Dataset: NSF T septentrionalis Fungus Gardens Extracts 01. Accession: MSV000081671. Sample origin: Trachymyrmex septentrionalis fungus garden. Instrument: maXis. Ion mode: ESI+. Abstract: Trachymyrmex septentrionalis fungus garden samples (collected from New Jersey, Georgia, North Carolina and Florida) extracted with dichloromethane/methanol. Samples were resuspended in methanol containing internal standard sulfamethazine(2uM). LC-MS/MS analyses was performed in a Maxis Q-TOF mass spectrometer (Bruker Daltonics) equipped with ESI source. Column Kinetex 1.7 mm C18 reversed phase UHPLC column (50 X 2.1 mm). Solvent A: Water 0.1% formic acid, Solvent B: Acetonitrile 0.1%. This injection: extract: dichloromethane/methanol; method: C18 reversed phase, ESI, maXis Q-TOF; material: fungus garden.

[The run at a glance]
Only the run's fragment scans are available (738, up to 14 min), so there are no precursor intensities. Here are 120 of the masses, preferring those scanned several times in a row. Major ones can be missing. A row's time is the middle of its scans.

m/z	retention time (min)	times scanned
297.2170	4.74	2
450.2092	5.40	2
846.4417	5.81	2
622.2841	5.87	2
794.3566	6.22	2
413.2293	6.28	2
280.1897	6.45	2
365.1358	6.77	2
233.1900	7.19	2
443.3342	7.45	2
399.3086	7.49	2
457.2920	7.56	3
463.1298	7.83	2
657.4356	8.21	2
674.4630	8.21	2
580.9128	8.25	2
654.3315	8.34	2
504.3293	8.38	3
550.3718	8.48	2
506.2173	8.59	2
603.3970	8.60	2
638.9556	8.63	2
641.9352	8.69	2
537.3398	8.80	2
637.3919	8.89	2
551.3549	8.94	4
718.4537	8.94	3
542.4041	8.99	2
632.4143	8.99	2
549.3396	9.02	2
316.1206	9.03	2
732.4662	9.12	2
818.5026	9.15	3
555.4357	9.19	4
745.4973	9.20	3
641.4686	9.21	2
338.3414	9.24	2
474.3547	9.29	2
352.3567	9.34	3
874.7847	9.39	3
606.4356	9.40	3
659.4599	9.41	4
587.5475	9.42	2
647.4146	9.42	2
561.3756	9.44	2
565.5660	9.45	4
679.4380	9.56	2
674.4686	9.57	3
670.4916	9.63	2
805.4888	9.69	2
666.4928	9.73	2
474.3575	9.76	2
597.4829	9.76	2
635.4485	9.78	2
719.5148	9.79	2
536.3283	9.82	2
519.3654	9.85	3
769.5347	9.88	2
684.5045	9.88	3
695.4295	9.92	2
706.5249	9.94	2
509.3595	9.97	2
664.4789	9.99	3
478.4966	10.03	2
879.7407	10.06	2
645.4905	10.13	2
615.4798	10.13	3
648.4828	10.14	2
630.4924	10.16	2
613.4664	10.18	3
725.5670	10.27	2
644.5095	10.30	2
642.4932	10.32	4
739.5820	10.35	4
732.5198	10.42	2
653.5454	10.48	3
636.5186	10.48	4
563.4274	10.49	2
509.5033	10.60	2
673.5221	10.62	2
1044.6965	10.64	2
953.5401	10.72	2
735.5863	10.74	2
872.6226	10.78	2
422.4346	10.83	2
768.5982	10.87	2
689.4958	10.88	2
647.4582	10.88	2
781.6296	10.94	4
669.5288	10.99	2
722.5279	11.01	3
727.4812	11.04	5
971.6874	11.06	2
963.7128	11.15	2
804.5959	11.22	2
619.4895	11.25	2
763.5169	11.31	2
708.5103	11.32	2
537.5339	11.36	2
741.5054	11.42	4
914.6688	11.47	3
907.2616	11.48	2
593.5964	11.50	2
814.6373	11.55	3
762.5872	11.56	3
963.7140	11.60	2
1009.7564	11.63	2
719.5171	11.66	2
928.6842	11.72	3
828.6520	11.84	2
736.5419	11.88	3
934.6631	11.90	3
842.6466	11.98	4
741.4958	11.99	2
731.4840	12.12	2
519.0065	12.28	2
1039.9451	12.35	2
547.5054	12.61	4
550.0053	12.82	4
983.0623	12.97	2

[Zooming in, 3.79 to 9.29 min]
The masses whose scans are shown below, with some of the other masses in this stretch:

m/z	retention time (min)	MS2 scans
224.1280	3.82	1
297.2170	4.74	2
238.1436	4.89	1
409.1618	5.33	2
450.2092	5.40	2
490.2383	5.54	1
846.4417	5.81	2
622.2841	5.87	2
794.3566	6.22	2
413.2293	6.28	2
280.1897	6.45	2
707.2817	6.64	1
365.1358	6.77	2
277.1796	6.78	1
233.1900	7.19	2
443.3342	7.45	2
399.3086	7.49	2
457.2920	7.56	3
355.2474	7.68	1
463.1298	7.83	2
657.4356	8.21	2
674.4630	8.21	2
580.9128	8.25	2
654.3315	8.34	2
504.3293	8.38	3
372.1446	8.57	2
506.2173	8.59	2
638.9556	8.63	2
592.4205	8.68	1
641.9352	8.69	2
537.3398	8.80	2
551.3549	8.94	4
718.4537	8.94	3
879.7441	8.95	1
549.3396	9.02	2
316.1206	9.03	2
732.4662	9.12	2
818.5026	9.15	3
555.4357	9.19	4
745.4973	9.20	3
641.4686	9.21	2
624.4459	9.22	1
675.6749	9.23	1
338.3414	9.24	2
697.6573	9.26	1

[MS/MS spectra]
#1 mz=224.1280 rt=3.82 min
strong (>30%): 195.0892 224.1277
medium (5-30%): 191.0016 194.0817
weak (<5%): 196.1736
The ion is C12H18NO3+. Estimated probability 0.93.
Fragment ions: 224.1277 precursor; 195.0892 C10H13NO3+•; 194.0817 C10H12NO3+ (loss of C2H6)

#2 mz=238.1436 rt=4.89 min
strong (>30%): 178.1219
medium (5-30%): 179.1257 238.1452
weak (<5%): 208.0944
Ion C13H20NO3+, likely [M+H]+ of C13H19NO3; structure open. This scan alone may not settle the call. Estimated probability 0.83.
Fragment ions: 238.1452 precursor; 178.1219 C11H16NO+ (loss of C2H4O2)

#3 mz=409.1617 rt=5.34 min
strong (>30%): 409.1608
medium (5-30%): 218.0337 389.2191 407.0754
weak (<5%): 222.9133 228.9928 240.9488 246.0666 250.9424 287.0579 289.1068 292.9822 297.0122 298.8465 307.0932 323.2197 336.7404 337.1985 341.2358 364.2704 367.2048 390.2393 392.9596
Ion formula probably C22H26NaO6+. This scan alone may not settle the call.

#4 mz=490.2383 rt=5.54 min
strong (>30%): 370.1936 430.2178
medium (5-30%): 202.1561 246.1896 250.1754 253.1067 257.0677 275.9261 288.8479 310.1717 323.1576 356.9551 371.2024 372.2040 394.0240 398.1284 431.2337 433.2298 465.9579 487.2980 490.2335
Ion formula probably C24H37NNaO8+. This scan alone may not settle the call.

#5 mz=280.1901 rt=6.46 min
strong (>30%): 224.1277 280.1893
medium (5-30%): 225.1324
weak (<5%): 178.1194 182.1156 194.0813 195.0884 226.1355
Ion C16H26NO3+, likely [M+H]+ of C16H25NO3; structure open. Estimated probability 0.96.
Fragment ions: 280.1893 precursor; 224.1277 C12H18NO3+ (loss of C4H8)

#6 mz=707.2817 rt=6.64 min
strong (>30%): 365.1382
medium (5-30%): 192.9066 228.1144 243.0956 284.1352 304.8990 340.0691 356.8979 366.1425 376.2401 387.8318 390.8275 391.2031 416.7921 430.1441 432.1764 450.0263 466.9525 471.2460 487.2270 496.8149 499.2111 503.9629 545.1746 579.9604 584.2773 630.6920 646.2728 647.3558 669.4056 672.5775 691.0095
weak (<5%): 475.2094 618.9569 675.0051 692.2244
Ion formula probably C40H44NaO10+. Estimated probability 0.60.
Fragment ions: 584.2773 C36H40O7+•; 487.2270 C34H31O3+; 391.2031 C27H28NaO+; 365.1382 C22H21O5+; 228.1144 C15H16O2+•

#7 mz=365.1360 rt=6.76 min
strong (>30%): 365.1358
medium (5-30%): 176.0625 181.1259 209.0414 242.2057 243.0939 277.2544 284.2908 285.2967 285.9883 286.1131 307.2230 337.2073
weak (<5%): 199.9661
Ion formula probably C20H22NaO5+. The call may need more than this one scan.

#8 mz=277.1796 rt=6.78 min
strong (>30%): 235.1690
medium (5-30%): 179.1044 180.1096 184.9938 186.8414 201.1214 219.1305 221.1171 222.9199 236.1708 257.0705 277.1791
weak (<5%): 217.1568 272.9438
Ion C17H25O3+, likely [M+H]+ of C17H24O3; structure open. This scan alone may not settle the call. Estimated probability 0.84.
Structure candidates for C17H24O3 [M+H]+, most likely first: (2,6-ditert-butyl-4-formylphenyl) acetate, CC(=O)Oc1c(C(C)(C)C)cc(C=O)cc1C(C)(C)C, p=0.10; something else, p=0.90
Fragment ions: 277.1791 precursor; 235.1690 C15H23O2+ (loss of C2H2O); 221.1171 C13H17O3+ (loss of C4H8)

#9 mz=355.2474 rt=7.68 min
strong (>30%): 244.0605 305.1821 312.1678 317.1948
Ion formula probably C20H35O5+.

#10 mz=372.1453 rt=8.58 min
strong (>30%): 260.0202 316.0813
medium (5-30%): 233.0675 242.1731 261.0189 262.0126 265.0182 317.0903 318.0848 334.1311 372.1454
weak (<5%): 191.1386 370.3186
Ion C21H26NOS2+, likely [M+H]+ of C21H25NOS2; structure open. Estimated probability 0.92.
Structure candidates for C21H25NOS2 [M+H]+, most likely first: CC(C)(C)c1cc(Sc2nc3ccccc3s2)cc(C(C)(C)C)c1O (in silico), p=0.19; CC(C)(C)c1cc(Sc2nc3ccccc3s2)c(O)c(C(C)(C)C)c1 (in silico), p=0.04; something else, p=0.77
Fragment ions: 372.1454 precursor; 317.0903 C17H19NOS2+•; 316.0813 C17H18NOS2+ (loss of C4H8); 260.0202 C13H10NOS2+

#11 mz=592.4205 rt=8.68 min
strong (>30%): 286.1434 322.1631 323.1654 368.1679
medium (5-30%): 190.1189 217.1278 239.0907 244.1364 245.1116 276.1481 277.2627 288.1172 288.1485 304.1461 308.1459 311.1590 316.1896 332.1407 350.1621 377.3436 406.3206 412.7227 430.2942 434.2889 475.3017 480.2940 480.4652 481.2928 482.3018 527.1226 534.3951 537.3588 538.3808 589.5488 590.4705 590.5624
Ion formula probably C34H58NO7+.

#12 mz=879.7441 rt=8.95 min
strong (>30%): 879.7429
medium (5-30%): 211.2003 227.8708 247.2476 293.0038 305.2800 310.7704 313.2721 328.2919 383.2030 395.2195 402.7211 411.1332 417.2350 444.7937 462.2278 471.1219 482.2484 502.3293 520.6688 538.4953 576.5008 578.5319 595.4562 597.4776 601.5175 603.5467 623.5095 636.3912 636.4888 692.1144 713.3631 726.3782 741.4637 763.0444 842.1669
Ion formula probably C57H99O6+.

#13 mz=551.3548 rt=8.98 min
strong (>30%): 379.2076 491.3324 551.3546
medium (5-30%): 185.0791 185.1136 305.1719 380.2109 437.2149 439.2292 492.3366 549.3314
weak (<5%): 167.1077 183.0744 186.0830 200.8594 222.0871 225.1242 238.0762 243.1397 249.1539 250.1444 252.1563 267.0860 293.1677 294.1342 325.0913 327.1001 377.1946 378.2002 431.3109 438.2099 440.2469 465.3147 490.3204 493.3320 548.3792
Ion C29H52NaO8+, likely [M+Na]+ of C29H52O8; structure open. Estimated probability 0.95.
Fragment ions: 551.3546 precursor; 491.3324 C27H48NaO6+ (loss of C2H4O2); 439.2292 C21H36NaO8+; 437.2149 C21H34NaO8+; 431.3109 C25H44NaO4+; 379.2076 C19H32NaO6+; 377.1946 C19H30NaO6+; 305.1719 C16H26NaO4+; 267.0860 C13H15O6+; 185.0791 C7H14NaO4+

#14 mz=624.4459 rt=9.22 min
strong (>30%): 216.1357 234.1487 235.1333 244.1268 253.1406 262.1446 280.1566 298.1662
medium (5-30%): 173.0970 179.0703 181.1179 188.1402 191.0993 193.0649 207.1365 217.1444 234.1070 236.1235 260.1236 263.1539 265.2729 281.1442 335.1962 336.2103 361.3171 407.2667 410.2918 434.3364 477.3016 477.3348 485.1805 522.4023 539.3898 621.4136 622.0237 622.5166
Ion formula probably C35H62NO8+. Another ion of the same compound would help confirm this.

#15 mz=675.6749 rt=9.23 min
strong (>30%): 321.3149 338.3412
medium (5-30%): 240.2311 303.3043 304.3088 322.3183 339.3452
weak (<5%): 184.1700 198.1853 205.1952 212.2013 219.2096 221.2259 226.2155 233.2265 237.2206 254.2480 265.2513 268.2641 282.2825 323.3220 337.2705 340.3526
The ion is C44H87N2O2+. Estimated probability 1.00.
Fragment ions: 338.3412 C22H44NO+; 321.3149 C22H41O+; 303.3043 C22H39+; 268.2641 C17H34NO+; 240.2311 C15H30NO+

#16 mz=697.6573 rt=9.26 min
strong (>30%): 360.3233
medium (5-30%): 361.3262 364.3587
The ion is C44H86N2NaO2+. Another ion of the same compound would help confirm this. Estimated probability 0.98.
Fragment ions: 364.3587 C24H46NO+; 360.3233 C22H43NNaO+

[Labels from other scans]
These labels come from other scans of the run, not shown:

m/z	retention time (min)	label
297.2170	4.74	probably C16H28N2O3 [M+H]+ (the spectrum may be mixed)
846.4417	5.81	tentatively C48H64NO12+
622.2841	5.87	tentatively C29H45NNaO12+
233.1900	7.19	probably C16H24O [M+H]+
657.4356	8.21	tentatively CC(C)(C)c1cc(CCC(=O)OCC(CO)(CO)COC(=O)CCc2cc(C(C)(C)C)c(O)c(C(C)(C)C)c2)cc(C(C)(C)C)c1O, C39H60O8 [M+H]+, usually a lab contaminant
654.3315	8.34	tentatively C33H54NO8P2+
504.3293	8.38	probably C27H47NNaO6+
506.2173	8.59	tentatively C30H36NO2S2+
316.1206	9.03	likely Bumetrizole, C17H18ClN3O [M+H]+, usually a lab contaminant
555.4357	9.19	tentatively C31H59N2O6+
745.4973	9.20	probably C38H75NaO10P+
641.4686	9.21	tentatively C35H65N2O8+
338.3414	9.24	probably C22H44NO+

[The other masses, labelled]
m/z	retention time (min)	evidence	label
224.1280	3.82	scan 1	C12H18NO3+
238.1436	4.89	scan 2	probably C13H19NO3 [M+H]+
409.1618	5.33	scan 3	tentatively C22H26NaO6+
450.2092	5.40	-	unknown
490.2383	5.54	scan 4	tentatively C24H37NNaO8+
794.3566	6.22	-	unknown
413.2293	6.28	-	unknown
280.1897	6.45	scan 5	probably C16H25NO3 [M+H]+
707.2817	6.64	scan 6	tentatively C40H44NaO10+
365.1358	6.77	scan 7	tentatively C20H22NaO5+
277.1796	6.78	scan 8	probably C17H24O3 [M+H]+
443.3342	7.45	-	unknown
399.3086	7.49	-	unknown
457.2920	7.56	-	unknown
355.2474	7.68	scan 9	tentatively C20H35O5+
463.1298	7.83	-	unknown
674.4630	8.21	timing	probably [M+NH4]+ of the molecule that gives 657.4356 (C39H60O8), usually a lab contaminant
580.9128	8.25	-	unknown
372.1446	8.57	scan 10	probably C21H25NOS2 [M+H]+
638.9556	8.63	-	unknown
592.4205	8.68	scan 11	tentatively C34H58NO7+
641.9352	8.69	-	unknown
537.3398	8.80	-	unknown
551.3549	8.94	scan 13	probably C29H52O8 [M+Na]+
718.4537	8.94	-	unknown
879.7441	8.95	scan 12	tentatively C57H99O6+
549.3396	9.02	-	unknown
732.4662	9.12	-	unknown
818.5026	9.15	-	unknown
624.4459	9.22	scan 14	tentatively C35H62NO8+
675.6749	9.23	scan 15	C44H87N2O2+
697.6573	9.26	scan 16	probably C44H86N2NaO2+

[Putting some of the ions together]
- At 8.21 min, 2 masses probably come from one molecule, tentatively CC(C)(C)c1cc(CCC(=O)OCC(CO)(CO)COC(=O)CCc2cc(C(C)(C)C)c(O)c(C(C)(C)C)c2)cc(C(C)(C)C)c1O (C39H60O8), usually a lab contaminant: 657.4356 [M+H]+ and 674.4630 [M+NH4]+.